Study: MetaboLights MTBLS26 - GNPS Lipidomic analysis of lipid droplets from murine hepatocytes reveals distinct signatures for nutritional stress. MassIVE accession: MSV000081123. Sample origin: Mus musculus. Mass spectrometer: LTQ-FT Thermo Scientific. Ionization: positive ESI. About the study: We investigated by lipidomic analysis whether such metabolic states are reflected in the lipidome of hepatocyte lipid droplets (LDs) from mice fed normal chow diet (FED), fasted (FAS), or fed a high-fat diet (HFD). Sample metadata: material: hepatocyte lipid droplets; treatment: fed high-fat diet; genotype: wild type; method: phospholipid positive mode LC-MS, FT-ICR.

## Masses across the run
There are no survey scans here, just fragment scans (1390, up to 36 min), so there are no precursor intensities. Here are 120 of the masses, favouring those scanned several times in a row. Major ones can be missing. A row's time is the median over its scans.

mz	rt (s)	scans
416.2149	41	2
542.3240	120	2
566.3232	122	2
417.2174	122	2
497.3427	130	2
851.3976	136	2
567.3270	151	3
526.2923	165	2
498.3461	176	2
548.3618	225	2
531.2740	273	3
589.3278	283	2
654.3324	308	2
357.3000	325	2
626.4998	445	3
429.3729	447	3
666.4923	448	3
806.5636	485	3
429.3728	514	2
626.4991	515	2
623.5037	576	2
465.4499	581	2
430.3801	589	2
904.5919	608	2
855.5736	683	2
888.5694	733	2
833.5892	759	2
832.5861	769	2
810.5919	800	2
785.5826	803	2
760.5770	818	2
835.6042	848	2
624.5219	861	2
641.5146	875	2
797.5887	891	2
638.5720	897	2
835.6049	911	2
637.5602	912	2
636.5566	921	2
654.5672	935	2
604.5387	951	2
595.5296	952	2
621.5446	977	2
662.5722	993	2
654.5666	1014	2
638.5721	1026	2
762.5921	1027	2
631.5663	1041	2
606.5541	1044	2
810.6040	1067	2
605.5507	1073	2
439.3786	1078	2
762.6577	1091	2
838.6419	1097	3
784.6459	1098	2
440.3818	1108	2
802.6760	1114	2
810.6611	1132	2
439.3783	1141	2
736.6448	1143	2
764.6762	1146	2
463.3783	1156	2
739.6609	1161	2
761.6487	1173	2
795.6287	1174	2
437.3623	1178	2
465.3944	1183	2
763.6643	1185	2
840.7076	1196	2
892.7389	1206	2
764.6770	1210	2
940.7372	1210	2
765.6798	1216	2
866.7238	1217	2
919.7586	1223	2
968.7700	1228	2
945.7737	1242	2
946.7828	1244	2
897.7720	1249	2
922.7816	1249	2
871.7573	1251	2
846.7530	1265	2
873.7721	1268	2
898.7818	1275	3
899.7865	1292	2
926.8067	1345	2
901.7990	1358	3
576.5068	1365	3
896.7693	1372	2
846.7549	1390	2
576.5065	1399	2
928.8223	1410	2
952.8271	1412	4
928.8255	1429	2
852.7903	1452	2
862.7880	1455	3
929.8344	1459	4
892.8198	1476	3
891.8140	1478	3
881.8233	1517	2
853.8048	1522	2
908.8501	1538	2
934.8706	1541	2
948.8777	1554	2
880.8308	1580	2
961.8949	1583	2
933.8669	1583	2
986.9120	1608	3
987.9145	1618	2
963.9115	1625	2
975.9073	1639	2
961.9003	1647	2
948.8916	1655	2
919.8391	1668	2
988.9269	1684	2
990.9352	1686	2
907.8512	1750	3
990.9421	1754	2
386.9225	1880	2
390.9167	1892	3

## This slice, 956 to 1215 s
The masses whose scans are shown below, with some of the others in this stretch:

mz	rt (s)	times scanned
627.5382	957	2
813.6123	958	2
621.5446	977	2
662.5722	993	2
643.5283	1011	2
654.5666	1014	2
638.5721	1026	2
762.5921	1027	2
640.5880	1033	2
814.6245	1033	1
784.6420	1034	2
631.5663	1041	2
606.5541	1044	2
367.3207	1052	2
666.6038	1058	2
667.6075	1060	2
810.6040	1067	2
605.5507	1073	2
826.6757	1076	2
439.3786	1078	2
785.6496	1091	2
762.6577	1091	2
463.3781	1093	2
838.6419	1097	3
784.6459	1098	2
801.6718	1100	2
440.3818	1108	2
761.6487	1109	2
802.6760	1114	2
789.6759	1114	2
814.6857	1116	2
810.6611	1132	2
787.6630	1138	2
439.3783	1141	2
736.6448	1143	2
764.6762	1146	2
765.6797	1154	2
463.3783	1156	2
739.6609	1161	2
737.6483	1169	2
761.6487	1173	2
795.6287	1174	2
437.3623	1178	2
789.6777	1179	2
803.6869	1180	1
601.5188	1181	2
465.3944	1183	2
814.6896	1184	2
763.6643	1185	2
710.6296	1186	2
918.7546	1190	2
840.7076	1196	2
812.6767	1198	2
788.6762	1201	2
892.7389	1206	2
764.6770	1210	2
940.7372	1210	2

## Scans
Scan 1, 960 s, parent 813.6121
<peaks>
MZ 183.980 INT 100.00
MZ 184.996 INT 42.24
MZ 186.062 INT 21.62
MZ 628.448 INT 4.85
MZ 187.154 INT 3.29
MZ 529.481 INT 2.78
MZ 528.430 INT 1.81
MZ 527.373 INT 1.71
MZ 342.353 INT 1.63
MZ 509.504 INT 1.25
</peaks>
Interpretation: Ion formula probably C45H86N2O8P+.
Fragment ions:
  184.996 C2H6N2O6P+

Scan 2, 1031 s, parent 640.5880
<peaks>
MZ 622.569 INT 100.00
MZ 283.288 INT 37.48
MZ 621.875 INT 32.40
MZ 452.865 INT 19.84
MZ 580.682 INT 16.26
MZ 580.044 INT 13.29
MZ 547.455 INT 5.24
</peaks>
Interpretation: Likely inorganic or metal-containing ion. Estimated probability 0.65.

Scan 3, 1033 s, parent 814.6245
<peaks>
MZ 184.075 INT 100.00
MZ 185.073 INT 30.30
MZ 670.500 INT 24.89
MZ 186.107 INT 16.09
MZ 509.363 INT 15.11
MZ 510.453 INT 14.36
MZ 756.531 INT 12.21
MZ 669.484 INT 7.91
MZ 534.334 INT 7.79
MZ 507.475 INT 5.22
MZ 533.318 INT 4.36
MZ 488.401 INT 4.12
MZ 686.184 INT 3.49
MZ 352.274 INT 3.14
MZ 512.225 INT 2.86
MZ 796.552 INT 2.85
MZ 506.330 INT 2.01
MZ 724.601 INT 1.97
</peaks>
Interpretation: Ion formula probably C46H89NO8P+. Estimated probability 0.53.
Fragment ions:
  669.484 C38H70O7P+ (C8H19NO lost)
  510.453 C31H60NO4+
  507.475 C33H63O3+
  184.075 C12H10NO+

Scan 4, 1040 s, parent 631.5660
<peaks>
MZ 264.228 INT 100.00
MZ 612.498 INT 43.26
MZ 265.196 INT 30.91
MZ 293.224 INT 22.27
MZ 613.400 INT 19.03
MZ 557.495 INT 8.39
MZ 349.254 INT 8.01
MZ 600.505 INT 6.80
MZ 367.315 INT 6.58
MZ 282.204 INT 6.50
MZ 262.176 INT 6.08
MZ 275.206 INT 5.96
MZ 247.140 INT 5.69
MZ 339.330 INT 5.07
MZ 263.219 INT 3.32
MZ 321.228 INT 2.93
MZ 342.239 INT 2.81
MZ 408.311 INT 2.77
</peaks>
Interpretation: Ion formula probably C41H75O4+. Much of the strong signal is not assigned to this ion.

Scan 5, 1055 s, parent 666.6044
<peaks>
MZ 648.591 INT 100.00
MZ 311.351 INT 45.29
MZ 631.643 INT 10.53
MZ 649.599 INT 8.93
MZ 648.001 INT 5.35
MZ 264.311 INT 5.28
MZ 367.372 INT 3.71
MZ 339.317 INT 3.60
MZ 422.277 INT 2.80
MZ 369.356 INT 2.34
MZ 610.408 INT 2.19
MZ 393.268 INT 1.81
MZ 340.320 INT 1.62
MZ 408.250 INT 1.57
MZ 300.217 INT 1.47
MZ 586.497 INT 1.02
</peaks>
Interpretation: Ion formula probably C41H80NO5+. A better scan would help confirm this. Estimated probability 0.71.
Fragment ions:
  648.591 C41H78NO4+ (H2O lost)

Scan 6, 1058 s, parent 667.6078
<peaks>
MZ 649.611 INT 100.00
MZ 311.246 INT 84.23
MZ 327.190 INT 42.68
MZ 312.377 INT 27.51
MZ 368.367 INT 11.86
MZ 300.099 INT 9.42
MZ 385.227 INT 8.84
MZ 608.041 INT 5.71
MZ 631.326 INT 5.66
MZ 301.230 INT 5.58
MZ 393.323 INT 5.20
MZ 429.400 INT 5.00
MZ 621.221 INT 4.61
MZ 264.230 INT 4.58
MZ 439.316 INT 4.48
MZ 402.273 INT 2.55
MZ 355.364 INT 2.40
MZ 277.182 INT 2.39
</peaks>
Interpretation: Ion formula probably C41H80NO5+. The selected precursor is its M+1 isotope peak.

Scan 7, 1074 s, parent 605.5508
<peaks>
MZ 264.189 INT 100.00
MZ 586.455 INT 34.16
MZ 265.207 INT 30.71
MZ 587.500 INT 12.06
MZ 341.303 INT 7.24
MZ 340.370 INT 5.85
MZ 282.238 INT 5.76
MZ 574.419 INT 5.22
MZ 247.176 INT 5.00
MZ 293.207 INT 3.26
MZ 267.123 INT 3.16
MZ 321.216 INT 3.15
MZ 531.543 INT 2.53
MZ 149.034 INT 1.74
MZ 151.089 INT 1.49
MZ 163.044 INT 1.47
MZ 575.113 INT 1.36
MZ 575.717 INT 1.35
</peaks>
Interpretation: Ion formula probably C39H73O4+.

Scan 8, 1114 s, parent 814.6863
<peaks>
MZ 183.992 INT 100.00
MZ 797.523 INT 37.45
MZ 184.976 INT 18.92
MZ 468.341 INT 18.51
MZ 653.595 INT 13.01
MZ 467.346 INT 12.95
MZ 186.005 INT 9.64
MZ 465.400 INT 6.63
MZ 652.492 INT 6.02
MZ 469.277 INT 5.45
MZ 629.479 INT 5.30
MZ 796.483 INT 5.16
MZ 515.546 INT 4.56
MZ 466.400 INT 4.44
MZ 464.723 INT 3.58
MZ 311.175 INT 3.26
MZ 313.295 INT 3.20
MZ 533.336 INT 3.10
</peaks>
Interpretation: Ion formula probably C51H90NO6+. The selected precursor is its M+2 isotope peak.

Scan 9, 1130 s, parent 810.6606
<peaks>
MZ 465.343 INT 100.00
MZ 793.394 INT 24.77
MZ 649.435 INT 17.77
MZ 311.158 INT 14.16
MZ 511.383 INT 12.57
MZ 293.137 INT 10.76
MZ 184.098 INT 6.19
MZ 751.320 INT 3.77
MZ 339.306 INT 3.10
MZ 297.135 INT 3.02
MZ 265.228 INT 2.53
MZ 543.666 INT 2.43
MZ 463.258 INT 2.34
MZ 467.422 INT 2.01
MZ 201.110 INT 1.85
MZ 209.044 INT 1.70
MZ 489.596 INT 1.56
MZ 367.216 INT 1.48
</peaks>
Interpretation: Ion formula probably C51H88NO6+. Estimated probability 0.55.
Fragment ions:
  511.383 C33H51O4+
  293.137 C16H21O5+
  184.098 C9H14NO3+

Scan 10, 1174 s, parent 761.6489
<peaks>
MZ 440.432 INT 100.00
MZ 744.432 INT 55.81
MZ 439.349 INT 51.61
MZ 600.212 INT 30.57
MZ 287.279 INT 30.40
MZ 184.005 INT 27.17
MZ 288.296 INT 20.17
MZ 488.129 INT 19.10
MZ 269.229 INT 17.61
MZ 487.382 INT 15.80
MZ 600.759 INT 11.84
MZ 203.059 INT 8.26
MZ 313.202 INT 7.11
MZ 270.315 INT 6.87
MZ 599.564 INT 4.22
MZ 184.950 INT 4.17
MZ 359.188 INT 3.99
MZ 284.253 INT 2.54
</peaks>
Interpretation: Ion formula probably C43H90N2O6P+. A better scan would help confirm this.

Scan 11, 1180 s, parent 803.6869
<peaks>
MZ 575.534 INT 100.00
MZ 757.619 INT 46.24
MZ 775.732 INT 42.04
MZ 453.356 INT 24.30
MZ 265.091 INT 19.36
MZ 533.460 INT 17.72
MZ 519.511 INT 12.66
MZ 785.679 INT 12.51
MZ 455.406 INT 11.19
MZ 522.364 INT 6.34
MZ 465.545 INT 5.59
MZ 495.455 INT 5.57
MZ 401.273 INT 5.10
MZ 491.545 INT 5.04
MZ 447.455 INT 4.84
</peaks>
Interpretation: Ion formula probably C49H91N2O6+. This ion alone may not settle the call. Estimated probability 0.53.
Fragment ions:
  785.679 C49H89N2O5+ (H2O lost)
  575.534 C33H71N2O5+
  533.460 C34H61O4+
  519.511 C35H67O2+
  455.406 C28H55O4+
  453.356 C27H49O5+
  447.455 C31H59O+

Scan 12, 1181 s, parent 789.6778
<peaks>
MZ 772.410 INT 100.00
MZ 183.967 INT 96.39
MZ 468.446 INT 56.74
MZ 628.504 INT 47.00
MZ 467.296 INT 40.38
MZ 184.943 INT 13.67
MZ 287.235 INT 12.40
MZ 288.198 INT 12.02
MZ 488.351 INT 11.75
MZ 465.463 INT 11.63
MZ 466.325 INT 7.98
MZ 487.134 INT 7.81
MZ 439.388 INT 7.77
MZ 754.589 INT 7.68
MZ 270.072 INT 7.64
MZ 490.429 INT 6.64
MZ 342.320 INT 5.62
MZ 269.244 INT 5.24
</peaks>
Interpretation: Ion formula probably C49H90NO6+. The selected precursor is its M+1 isotope peak.

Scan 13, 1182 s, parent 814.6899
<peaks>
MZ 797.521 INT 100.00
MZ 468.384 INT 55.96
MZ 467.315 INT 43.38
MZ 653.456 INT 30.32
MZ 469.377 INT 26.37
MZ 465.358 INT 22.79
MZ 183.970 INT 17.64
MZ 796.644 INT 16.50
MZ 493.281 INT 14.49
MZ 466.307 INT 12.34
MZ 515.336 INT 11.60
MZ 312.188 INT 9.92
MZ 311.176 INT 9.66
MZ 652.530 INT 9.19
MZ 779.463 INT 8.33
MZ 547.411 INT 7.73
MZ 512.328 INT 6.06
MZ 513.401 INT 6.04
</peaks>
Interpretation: Ion formula probably C51H92NO6+. Much of the strong signal is not assigned to this ion.

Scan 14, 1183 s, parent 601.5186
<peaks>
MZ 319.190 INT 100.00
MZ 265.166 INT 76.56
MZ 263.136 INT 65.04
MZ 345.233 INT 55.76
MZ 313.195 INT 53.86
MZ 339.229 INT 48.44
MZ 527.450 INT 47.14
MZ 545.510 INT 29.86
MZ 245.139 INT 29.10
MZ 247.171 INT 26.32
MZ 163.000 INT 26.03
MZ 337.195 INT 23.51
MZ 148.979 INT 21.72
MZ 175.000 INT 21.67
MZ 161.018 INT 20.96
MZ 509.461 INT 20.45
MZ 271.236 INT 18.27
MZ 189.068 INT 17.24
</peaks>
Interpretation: Ion formula probably C39H69O4+.

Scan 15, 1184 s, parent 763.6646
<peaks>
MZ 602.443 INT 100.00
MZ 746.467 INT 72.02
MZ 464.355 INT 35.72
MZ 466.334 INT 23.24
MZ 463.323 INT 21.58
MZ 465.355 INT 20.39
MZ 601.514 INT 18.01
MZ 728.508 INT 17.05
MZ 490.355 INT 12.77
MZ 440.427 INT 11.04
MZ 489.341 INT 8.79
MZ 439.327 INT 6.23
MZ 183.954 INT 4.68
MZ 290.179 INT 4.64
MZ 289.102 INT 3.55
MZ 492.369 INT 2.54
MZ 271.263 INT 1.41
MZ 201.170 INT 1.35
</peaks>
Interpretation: Ion formula probably C47H88NO6+. The selected precursor is its M+1 isotope peak.

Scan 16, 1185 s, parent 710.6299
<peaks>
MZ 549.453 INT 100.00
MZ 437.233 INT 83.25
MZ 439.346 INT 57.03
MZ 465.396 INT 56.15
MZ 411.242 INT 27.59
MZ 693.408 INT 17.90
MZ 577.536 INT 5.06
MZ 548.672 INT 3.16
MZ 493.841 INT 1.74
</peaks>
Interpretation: Ion formula probably C43H84NO6+. Much of the strong signal is not assigned to this ion.

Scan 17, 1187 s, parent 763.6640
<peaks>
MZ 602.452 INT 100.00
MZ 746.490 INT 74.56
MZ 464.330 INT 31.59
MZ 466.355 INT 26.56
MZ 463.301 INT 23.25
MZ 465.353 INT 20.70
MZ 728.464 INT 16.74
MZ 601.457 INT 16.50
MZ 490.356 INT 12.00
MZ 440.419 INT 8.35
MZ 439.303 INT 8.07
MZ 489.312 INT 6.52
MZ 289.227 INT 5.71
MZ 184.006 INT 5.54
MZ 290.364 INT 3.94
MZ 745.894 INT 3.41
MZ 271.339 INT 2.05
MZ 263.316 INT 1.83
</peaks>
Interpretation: Ion formula probably C47H88NO6+. The selected precursor is its M+1 isotope peak.

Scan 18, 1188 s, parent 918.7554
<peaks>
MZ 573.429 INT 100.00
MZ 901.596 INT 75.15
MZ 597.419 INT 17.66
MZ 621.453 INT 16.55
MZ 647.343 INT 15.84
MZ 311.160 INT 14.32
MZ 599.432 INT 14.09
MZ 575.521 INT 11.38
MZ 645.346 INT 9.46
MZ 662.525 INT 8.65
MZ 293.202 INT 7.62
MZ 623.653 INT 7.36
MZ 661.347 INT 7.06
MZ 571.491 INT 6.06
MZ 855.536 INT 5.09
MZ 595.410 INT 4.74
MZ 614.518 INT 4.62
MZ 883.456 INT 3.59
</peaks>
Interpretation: Ion formula probably C59H100NO6+.
Fragment ions:
  623.653 C45H83+
  621.453 C40H61O5+
  614.518 C39H68NO4+
  599.432 C37H59O6+
  597.419 C37H57O6+
  573.429 C39H57O3+

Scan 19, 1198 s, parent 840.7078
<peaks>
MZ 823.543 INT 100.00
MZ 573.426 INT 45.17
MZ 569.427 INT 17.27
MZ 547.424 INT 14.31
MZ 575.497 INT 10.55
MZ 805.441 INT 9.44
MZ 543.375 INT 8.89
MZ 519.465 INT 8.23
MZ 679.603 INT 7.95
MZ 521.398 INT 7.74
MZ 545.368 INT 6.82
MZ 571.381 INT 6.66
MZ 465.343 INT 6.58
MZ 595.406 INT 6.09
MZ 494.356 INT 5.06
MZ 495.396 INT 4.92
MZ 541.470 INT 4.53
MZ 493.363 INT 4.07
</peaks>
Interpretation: Ion formula probably C53H94NO6+. Much of the strong signal is not assigned to this ion.

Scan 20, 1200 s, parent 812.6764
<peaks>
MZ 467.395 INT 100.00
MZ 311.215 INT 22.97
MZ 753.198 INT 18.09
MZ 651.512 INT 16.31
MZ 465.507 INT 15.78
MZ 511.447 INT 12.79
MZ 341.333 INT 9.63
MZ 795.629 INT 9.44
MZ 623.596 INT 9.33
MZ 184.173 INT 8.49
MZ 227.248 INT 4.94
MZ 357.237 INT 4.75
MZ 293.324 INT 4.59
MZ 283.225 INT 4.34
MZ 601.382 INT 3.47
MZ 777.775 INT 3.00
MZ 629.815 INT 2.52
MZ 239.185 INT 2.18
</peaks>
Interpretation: Ion formula probably C51H90NO6+. A better scan would help confirm this. Estimated probability 0.73.
Fragment ions:
  623.596 C40H79O4+ (C11H11NO2 lost)
  511.447 C35H59O2+
  465.507 C32H65O+
  283.225 C17H31O3+

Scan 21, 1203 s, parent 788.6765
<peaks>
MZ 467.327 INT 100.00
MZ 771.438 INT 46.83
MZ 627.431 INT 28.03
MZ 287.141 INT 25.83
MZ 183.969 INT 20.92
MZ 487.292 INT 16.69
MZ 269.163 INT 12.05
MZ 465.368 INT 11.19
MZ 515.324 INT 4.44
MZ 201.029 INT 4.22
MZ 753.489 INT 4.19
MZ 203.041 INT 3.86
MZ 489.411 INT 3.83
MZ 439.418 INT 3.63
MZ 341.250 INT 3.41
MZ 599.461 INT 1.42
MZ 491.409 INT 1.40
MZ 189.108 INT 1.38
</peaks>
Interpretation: Ion formula probably C49H90NO6+. A better scan would help confirm this. Estimated probability 0.72.
Fragment ions:
  287.141 C21H19O+

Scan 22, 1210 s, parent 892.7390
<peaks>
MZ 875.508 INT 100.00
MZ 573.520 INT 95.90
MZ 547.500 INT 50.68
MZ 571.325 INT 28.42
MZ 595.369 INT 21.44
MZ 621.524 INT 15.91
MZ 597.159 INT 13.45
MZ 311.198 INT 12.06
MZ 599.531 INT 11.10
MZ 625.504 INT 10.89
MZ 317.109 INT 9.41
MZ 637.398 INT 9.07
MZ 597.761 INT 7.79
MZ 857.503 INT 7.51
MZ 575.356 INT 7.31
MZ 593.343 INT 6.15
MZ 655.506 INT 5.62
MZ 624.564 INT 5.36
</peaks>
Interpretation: Ion formula probably C57H98NO6+. Estimated probability 0.57.
Fragment ions:
  621.524 C42H69O3+
  573.520 C38H69O3+
  311.198 C21H27O2+

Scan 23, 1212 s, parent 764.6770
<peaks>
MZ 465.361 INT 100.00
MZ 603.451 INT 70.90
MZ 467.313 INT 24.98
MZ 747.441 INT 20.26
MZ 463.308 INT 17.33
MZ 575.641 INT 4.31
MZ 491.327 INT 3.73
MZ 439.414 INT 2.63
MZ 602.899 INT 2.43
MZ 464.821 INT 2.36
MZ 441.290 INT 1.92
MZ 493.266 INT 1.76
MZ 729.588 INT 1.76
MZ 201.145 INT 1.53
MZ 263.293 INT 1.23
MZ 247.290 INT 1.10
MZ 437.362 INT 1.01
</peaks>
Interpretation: Ion formula probably C47H90NO6+. A better scan would help confirm this. Much of the strong signal is not assigned to this ion.

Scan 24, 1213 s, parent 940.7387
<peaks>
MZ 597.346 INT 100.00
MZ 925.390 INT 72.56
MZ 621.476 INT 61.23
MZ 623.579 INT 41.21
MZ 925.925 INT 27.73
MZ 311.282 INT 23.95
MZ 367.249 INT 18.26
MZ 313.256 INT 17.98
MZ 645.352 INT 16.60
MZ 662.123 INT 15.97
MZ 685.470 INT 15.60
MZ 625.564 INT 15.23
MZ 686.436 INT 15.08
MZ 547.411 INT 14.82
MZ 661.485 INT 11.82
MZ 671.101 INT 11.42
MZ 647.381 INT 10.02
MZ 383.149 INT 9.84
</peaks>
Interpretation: Ion formula probably C61H98NO6+. Much of the strong signal is not assigned to this ion.

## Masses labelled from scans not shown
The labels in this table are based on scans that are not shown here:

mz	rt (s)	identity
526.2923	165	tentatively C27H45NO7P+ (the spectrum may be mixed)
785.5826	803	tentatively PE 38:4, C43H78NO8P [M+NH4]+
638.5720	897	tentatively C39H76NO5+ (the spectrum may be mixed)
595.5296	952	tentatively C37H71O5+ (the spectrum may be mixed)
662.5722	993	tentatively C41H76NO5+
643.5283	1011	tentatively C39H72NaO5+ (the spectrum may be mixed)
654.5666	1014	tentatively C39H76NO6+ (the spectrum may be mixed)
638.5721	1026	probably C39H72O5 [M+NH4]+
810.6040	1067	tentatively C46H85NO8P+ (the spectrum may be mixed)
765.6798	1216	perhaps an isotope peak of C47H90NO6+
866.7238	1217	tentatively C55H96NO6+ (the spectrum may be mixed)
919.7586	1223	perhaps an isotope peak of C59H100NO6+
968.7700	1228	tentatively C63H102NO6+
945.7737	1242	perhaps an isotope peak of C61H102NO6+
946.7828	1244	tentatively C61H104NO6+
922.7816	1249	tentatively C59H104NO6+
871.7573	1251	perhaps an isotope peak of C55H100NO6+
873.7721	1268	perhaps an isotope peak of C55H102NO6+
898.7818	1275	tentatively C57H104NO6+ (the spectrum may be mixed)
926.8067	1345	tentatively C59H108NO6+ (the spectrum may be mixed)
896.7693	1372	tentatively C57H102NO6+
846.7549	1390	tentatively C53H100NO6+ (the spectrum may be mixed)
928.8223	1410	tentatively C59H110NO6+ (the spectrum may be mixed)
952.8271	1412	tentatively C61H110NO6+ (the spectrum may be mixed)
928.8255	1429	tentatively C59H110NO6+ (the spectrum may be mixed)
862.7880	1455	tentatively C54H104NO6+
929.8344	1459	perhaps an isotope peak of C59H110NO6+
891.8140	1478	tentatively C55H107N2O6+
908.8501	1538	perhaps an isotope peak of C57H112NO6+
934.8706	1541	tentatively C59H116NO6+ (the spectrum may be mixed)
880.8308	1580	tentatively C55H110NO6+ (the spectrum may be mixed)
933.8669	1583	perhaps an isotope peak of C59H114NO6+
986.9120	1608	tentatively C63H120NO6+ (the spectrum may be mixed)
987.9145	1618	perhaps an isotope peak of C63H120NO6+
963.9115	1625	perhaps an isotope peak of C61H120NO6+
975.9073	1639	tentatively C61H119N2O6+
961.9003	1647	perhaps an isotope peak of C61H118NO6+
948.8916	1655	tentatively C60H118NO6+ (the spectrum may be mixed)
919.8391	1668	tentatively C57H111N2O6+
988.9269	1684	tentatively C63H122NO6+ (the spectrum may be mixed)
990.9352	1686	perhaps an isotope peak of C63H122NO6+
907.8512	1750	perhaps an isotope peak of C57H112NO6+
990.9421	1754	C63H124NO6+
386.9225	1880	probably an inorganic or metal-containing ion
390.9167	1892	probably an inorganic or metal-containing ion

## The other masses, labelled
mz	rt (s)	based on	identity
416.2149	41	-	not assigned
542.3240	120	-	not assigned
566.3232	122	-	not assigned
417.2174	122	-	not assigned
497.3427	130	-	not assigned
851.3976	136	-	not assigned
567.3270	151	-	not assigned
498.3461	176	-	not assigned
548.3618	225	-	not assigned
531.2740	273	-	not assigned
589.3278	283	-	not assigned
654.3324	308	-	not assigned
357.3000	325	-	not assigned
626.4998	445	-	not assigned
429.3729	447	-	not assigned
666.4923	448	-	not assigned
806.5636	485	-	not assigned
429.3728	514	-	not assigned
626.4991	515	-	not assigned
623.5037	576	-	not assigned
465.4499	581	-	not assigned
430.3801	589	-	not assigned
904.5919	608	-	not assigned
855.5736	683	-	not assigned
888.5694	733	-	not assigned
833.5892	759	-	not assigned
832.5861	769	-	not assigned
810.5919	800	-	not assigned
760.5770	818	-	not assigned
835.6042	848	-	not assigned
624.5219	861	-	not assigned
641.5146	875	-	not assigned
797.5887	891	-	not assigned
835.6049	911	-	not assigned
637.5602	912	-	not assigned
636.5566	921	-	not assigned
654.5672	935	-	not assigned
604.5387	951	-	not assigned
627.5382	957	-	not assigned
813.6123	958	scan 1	tentatively C45H86N2O8P+
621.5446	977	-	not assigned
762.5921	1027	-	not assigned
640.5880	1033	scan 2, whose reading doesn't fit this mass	not assigned
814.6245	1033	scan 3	tentatively C46H89NO8P+
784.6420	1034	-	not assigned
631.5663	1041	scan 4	tentatively C41H75O4+ (the spectrum may be mixed)
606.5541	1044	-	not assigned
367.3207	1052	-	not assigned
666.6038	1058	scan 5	tentatively C41H80NO5+
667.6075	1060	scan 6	perhaps an isotope peak of C41H80NO5+
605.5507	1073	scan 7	tentatively C39H73O4+
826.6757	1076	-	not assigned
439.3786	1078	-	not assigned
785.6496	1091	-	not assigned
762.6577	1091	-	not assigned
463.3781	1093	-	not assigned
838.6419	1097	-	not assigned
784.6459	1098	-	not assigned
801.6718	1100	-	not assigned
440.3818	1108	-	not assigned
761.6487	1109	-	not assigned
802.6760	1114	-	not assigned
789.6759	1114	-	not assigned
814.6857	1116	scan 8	perhaps an isotope peak of C51H90NO6+
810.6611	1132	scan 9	tentatively C51H88NO6+
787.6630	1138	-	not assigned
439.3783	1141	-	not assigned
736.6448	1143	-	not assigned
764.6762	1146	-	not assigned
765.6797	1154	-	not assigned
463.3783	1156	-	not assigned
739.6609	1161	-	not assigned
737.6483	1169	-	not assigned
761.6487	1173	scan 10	tentatively C43H90N2O6P+
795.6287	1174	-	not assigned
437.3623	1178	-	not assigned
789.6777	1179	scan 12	perhaps an isotope peak of C49H90NO6+
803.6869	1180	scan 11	tentatively C49H91N2O6+
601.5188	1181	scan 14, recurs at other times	tentatively C39H69O4+ (perhaps background, or a peak's tail)
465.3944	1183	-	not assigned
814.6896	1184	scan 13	tentatively C51H92NO6+ (the spectrum may be mixed)
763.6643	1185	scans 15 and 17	perhaps an isotope peak of C47H88NO6+
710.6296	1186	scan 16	tentatively C43H84NO6+ (the spectrum may be mixed)
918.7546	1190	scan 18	tentatively C59H100NO6+
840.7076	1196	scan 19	tentatively C53H94NO6+ (the spectrum may be mixed)
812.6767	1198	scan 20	tentatively C51H90NO6+
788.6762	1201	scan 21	tentatively C49H90NO6+
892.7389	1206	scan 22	tentatively C57H98NO6+
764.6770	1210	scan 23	tentatively C47H90NO6+ (the spectrum may be mixed)
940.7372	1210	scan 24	tentatively C61H98NO6+ (the spectrum may be mixed)
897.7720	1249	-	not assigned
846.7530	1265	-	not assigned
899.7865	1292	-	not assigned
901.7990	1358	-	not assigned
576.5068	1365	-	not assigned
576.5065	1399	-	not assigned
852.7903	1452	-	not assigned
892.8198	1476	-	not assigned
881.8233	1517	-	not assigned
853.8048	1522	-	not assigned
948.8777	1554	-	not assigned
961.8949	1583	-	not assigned